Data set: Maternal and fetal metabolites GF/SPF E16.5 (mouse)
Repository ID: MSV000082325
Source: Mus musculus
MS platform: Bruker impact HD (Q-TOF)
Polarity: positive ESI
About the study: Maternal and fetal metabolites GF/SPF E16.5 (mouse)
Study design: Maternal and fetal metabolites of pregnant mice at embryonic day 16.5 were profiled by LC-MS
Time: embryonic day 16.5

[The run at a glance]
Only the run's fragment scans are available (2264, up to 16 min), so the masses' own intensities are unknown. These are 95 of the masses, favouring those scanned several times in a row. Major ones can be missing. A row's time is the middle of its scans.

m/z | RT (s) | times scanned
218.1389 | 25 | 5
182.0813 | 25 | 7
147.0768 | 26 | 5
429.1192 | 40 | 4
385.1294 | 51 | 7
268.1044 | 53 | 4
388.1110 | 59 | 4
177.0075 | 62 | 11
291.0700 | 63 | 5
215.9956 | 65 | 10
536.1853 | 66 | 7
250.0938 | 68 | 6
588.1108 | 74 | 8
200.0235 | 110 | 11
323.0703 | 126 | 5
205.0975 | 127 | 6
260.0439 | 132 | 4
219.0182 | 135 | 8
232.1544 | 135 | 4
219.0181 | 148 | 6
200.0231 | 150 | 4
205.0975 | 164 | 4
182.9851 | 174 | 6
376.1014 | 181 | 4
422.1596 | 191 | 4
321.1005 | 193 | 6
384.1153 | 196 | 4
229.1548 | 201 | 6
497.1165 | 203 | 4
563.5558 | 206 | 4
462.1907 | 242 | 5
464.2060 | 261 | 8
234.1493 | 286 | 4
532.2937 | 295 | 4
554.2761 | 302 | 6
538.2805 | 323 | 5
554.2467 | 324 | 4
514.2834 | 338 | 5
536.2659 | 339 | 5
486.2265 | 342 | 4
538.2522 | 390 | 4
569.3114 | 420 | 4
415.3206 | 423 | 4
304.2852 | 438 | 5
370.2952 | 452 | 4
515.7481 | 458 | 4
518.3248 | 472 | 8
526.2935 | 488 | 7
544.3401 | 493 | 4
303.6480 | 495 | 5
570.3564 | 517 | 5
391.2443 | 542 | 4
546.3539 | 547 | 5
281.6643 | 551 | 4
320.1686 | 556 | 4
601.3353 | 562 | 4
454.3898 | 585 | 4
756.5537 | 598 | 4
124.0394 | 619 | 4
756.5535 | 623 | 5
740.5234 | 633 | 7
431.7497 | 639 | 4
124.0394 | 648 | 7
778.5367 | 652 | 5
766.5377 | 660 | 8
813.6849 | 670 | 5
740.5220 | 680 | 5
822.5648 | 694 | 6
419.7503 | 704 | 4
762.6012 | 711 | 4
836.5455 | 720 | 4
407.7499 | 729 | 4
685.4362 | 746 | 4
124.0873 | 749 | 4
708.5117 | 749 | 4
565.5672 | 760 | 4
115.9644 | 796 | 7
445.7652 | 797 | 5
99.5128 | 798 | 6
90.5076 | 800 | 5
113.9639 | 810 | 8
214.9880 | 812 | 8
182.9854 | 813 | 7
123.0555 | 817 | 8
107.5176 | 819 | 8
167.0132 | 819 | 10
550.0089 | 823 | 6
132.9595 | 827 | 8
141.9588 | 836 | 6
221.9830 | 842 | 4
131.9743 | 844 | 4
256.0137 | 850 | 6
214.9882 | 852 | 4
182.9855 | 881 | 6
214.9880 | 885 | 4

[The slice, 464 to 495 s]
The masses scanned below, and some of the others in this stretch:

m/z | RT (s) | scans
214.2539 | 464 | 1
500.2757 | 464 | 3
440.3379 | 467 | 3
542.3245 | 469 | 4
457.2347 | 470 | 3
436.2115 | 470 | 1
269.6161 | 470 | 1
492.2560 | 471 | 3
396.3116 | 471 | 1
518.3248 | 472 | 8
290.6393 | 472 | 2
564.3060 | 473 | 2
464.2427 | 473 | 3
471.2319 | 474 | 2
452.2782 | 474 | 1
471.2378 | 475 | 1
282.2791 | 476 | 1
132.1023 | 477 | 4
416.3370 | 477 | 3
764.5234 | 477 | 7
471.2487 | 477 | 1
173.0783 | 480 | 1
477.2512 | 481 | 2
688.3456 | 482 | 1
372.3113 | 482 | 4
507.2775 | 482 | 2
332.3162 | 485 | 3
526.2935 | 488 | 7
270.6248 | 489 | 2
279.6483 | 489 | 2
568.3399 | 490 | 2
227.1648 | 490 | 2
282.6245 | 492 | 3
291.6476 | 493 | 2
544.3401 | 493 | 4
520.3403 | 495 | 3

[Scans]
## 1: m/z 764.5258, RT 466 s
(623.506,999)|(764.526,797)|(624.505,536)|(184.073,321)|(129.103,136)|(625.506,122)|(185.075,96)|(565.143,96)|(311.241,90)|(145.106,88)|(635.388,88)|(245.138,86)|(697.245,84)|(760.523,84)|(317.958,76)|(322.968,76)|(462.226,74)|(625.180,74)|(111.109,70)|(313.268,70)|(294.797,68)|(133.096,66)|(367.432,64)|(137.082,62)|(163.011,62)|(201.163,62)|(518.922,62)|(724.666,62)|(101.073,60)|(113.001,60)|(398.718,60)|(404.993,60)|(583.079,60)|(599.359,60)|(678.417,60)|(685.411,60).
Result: Ion formula C43H75NO8P+; adduct and structure open. (p = 0.96). Class: Glycerophospholipids. This scan alone may not settle the call.
Peak formulas, by exact mass: 113.001 CH6O4P+ | 184.073 C5H15NO4P+ | 245.138 C12H21O5+ | 462.226 C21H37NO8P+ | 623.506 C41H67O4+ loss of C2H8NO4P | 764.526 C43H75NO8P+ precursor

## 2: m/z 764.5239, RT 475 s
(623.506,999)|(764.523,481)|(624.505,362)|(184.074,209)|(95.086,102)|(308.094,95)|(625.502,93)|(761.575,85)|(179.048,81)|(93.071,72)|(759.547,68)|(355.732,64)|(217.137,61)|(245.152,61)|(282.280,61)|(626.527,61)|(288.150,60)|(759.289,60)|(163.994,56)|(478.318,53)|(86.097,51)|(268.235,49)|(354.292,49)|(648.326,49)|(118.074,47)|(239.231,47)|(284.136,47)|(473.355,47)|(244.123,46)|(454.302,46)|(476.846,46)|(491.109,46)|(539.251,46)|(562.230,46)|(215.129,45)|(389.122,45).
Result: Best ion formula, uncertain: C43H75NO8P+. (p = 0.86). Class: Glycerophospholipids.
Peak formulas, by exact mass: 86.097 C5H12N+ | 93.071 C7H9+ | 95.086 C7H11+ | 179.048 C13H7O+ | 282.280 C18H36NO+ | 623.506 C41H67O4+ loss of C2H8NO4P | 764.523 C43H75NO8P+ precursor

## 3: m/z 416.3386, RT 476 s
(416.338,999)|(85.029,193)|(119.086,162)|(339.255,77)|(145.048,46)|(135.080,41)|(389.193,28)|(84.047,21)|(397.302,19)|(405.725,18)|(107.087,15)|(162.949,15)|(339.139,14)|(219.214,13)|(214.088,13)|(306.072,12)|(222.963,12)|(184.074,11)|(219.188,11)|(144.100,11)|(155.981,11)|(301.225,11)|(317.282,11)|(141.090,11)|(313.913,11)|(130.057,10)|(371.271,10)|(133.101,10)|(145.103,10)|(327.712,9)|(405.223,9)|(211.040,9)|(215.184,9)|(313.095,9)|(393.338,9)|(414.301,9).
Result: Ion formula C23H46NO5+; adduct and structure open. This scan alone may not settle the call. (p = 0.92).
Peak formulas, by exact mass: 85.029 C4H5O2+ | 119.086 C9H11+ | 133.101 C10H13+ | 135.080 C9H11O+ | 416.338 C23H46NO5+ precursor

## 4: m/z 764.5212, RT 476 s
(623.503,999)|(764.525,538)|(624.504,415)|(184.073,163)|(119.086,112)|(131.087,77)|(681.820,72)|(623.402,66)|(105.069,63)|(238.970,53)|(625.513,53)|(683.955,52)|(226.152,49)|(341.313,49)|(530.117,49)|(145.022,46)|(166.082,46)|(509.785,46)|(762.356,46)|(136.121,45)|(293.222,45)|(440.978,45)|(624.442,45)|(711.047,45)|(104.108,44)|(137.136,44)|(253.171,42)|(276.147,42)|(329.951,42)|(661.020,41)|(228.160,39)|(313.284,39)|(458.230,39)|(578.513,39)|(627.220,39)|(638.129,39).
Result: Ion formula C43H75NO8P+; adduct and structure open. (p = 0.91). Class: Glycerophospholipids.
Peak formulas, by exact mass: 104.108 C5H14NO+ | 105.069 C8H9+ | 119.086 C9H11+ | 184.073 C5H15NO4P+ | 623.503 C41H67O4+ loss of C2H8NO4P | 624.442 C35H63NO6P+ loss of C8H12O2 | 764.525 C43H75NO8P+ precursor

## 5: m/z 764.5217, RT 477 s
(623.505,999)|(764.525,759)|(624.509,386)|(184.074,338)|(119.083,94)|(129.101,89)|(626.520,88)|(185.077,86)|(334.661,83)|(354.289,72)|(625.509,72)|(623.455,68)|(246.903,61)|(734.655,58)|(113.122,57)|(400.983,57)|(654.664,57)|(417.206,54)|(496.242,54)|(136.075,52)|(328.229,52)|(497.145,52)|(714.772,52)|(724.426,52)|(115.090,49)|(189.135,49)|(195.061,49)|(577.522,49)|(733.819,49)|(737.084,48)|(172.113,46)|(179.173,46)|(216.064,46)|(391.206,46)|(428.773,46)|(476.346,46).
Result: Best ion formula, uncertain: C43H75NO8P+. (p = 0.88). Class: Glycerophospholipids.
Peak formulas, by exact mass: 136.075 C8H10NO+ | 172.113 C12H14N+ | 184.074 C5H15NO4P+ | 216.064 C5H15NO6P+ | 391.206 C29H27O+ | 417.206 C27H29O4+ | 623.505 C41H67O4+ loss of C2H8NO4P | 764.525 C43H75NO8P+ precursor

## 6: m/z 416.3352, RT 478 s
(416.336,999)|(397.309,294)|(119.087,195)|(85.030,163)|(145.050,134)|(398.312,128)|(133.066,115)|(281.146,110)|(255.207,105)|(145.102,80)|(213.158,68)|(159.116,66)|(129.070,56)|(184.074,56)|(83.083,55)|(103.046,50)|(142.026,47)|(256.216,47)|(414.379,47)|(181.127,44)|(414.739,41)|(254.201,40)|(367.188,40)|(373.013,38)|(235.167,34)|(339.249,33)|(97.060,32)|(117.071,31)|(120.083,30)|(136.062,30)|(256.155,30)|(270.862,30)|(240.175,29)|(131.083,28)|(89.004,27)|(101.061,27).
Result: Best ion formula, uncertain: C23H46NO5+. This scan alone may not settle the call.

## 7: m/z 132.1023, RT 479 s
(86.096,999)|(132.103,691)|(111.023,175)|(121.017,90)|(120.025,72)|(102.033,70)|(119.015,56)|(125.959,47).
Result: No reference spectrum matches. Candidate ion formulas, none certain: C6H14NO2+, score 0.34. Losses from the precursor: CH2O2 to 86.096. By mass alone: 86.096 C5H12N+. Possible markers: 86.096 (leucine or isoleucine immonium).

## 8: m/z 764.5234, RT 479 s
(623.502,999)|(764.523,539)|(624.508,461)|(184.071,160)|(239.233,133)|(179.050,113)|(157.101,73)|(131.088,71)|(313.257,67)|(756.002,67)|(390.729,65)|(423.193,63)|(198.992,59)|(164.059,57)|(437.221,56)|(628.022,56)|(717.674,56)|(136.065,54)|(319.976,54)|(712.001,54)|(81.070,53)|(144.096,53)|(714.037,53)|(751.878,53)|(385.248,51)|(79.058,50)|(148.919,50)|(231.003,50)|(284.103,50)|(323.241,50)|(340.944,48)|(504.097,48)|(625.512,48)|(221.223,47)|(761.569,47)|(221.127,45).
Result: Ion formula C43H75NO8P+; adduct and structure open.

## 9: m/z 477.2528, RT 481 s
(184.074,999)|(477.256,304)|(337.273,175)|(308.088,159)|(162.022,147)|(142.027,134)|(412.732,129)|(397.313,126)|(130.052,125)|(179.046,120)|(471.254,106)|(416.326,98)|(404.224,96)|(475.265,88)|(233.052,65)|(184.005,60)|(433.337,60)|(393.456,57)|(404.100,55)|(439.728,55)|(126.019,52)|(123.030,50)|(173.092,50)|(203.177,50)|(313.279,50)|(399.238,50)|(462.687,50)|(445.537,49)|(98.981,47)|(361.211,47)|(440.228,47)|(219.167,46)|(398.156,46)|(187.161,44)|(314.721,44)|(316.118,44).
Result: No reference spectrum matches. No formula scored well. By mass alone: 173.092 C7H13N2O3+, 126.019 C5H4NO3+.

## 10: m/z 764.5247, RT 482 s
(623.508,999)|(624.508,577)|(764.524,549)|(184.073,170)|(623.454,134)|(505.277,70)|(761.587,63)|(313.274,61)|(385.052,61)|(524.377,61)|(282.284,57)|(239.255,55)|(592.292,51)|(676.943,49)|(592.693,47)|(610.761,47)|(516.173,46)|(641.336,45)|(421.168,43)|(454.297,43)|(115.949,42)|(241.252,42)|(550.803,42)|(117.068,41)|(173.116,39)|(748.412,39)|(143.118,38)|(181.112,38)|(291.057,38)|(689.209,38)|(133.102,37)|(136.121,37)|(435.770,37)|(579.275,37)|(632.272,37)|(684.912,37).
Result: Ion formula C43H75NO8P+; adduct and structure open.

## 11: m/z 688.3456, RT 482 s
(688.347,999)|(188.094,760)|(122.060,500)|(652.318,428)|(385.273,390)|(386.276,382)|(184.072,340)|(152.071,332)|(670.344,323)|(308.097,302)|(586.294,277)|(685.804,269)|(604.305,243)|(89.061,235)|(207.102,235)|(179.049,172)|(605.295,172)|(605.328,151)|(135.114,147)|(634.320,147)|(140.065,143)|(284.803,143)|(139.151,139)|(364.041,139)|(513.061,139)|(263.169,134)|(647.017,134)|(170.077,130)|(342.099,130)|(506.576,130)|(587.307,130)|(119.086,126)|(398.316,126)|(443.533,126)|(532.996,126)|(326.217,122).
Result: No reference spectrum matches. No formula scored well. By mass alone: 152.071 C8H10NO2+, 122.060 C7H8NO+, 119.086 C9H11+.

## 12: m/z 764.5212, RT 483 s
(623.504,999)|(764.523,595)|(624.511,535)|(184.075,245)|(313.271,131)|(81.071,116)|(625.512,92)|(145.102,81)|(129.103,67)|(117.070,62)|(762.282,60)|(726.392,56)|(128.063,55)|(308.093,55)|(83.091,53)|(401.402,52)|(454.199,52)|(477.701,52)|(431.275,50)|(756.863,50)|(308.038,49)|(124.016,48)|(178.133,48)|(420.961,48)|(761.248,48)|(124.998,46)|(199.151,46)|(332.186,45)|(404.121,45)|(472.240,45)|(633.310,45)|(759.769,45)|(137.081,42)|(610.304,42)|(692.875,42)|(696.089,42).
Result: Best ion formula, uncertain: C43H75NO8P+. (p = 0.87). Class: Glycerophospholipids.
Peak formulas, by exact mass: 81.071 C6H9+ | 117.070 C9H9+ | 124.016 C2H7NO3P+ | 137.081 C5H13O4+ | 145.102 C11H13+ | 184.075 C12H10NO+ | 308.093 C18H14NO4+ | 332.186 C19H26NO4+ | 454.199 C22H33NO7P+ | 623.504 C41H67O4+ loss of C2H8NO4P | 624.511 C37H71NO4P+ loss of C6H4O4 | 764.523 C43H75NO8P+ precursor

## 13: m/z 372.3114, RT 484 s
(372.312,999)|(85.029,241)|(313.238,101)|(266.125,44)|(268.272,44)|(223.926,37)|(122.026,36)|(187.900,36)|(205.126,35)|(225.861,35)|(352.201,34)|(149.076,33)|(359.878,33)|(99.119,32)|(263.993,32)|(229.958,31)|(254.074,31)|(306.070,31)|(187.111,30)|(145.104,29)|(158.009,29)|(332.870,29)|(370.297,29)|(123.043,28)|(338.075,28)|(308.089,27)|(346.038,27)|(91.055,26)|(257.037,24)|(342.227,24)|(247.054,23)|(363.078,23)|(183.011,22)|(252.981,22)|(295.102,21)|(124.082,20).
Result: Ion formula C21H42NO4+; adduct and structure open.

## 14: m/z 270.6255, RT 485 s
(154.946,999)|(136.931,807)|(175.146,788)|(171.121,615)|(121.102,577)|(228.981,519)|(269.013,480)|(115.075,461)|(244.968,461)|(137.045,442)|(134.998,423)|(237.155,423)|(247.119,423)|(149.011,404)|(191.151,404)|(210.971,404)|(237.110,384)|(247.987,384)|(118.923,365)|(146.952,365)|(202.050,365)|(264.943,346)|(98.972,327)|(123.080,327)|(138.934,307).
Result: Likely inorganic or metal-containing ion. This scan alone may not settle the call. (p = 0.73)

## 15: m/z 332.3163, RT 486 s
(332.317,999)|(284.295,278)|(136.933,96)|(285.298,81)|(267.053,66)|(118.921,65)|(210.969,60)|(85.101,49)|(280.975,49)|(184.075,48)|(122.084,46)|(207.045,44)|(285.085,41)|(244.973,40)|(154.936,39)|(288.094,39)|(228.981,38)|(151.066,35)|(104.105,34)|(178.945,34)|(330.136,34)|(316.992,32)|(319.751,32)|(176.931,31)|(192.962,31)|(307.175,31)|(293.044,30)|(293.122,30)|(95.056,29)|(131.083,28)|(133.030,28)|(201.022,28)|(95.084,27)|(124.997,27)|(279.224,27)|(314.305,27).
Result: Best ion formula, uncertain: C19H42NO3+.

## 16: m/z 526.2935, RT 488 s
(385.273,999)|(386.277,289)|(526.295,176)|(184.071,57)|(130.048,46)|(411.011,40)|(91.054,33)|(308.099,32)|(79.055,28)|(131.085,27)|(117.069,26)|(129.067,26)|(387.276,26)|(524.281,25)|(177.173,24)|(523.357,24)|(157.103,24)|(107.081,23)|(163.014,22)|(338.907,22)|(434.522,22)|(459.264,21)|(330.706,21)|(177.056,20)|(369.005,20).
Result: Ion formula C27H45NO7P+; adduct and structure open. (p = 0.93). Class: Glycerophospholipids. This scan alone may not settle the call.
Peak formulas, by exact mass: 385.273 C25H37O3+ loss of C2H8NO4P | 526.295 C27H45NO7P+ precursor

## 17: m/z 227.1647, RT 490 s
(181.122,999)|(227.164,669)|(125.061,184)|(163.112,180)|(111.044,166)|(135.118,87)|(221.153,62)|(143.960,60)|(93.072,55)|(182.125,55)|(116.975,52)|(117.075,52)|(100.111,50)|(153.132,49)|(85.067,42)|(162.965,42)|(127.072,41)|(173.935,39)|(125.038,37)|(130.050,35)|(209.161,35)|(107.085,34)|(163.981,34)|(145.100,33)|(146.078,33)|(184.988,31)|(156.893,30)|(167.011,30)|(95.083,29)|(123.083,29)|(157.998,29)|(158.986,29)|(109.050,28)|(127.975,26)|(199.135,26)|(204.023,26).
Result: Best ion formula, uncertain: C13H23O3+. This spectrum alone may not be enough to confirm it. (p = 0.84).
Peak formulas, by exact mass: 111.044 C6H7O2+ loss of C7H16O | 163.112 C11H15O+ | 181.122 C11H17O2+ loss of C2H6O | 227.164 C13H23O3+ precursor

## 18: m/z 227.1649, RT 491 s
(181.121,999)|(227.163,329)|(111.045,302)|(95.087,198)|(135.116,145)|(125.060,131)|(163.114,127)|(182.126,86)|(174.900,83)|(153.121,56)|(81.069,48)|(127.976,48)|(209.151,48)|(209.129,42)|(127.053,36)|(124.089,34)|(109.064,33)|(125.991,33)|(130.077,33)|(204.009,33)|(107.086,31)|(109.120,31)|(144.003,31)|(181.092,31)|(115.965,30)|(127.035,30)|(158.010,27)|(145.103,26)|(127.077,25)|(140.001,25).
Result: Best ion formula, uncertain: C13H23O3+. This spectrum alone may not be enough to confirm it. (p = 0.73).
Peak formulas, by exact mass: 125.060 C7H9O2+ loss of C6H14O | 135.116 C10H15+ loss of C3H8O3 | 181.121 C11H17O2+ loss of C2H6O | 227.163 C13H23O3+ precursor

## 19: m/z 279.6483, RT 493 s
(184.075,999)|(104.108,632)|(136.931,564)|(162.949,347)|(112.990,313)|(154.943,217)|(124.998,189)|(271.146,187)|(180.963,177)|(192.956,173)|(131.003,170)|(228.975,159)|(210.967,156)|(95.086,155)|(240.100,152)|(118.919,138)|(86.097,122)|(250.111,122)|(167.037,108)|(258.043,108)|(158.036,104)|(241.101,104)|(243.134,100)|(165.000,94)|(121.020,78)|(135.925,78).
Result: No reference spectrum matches. No formula scored well.

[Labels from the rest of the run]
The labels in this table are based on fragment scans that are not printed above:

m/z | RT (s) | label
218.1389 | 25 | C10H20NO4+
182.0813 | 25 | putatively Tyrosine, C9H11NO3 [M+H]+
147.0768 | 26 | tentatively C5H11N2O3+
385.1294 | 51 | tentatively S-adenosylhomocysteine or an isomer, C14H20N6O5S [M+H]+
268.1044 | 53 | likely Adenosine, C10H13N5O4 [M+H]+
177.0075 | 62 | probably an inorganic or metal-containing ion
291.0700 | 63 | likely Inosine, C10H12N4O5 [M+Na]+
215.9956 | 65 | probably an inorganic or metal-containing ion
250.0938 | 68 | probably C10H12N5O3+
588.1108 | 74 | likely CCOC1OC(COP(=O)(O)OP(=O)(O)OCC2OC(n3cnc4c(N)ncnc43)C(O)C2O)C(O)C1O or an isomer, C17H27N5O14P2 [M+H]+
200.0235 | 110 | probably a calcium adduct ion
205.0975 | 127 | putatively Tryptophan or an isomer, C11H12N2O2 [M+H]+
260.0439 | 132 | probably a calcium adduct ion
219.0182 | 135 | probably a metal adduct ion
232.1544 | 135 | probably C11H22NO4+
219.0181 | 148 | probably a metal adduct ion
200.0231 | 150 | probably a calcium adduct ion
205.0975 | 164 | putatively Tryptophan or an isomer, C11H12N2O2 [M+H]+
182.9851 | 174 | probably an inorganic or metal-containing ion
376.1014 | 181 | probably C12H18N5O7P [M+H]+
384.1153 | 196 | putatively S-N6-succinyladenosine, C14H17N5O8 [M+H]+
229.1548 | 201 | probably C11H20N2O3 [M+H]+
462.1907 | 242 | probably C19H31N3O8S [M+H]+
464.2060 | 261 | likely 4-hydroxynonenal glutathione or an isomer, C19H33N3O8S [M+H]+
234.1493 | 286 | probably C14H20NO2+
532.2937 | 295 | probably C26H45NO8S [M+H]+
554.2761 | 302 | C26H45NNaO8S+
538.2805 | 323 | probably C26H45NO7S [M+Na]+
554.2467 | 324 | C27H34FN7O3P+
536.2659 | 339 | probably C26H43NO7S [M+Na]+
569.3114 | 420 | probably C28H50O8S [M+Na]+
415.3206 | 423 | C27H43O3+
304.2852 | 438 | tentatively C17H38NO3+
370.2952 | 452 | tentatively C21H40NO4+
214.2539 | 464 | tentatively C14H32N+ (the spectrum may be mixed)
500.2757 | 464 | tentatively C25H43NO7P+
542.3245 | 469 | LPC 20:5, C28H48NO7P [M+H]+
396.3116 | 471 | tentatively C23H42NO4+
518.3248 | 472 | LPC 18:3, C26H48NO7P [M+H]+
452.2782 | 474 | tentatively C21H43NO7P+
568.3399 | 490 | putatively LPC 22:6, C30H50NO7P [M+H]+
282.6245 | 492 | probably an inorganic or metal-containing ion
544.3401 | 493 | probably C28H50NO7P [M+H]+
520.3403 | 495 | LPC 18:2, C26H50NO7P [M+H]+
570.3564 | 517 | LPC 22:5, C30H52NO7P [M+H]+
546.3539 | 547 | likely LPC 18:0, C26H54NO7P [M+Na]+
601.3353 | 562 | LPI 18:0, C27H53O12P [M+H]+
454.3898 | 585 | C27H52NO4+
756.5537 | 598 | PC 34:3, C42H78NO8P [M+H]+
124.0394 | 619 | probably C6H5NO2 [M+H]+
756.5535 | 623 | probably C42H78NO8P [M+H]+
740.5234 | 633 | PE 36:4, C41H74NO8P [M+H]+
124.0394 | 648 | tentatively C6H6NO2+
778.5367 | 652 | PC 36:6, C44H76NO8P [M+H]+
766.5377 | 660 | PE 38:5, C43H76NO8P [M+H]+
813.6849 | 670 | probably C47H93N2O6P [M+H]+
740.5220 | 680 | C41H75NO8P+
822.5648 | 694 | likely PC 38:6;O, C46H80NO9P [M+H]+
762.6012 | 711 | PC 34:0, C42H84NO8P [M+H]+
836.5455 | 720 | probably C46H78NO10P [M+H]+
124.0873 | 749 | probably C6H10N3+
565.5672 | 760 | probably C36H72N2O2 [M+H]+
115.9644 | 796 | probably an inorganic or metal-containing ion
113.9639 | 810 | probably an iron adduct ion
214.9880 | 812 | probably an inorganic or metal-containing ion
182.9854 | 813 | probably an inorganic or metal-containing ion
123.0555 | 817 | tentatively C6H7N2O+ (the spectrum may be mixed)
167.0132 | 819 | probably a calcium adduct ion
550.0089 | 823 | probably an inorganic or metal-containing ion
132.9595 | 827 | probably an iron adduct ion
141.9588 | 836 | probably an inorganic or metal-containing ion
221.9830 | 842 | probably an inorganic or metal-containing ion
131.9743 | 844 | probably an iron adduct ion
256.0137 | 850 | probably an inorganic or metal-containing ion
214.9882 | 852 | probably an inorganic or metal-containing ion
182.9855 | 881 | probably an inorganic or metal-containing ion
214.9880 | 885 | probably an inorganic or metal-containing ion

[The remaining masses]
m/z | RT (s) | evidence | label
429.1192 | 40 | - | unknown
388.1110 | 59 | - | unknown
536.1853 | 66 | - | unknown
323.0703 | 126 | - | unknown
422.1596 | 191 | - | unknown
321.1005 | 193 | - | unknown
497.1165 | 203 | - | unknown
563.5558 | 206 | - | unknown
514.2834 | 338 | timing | probably [M+H]+ of the molecule that gives 536.2659 (C26H43NO7S)
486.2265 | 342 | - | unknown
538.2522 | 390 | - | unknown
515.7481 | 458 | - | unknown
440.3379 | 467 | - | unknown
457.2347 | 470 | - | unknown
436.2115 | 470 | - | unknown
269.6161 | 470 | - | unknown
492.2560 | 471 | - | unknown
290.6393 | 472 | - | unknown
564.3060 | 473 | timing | probably [M+Na]+ of the molecule that gives 542.3245 (LPC 20:5)
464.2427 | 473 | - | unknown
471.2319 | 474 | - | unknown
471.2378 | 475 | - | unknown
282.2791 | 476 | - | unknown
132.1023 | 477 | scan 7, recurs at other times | unknown (perhaps background, or a peak's tail)
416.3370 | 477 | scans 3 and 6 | probably C23H46NO5+
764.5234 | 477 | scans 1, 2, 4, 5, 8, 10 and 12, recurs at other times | probably C43H75NO8P+ (perhaps background, or a peak's tail)
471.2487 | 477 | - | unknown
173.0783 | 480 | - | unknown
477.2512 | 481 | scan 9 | unknown
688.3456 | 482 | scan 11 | unknown
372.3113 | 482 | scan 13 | probably C21H42NO4+
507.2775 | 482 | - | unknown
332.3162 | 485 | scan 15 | tentatively C19H42NO3+
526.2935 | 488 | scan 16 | probably C27H45NO7P+
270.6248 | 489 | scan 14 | probably an inorganic or metal-containing ion
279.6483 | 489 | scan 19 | unknown
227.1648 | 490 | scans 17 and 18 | tentatively C13H23O3+
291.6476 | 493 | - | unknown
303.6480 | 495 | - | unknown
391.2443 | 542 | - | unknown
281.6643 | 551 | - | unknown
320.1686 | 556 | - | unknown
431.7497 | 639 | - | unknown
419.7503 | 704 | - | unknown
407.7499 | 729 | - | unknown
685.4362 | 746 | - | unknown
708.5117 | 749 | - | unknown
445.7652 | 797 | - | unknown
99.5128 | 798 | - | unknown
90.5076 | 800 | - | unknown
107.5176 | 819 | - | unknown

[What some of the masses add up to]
- At 339 s, 2 masses probably come from one molecule, C26H43NO7S: 536.2659 [M+Na]+ and 514.2834 [M+H]+.
- At 469 s, 2 masses probably come from one molecule, LPC 20:5 (C28H48NO7P): 542.3245 [M+H]+ and 564.3060 [M+Na]+.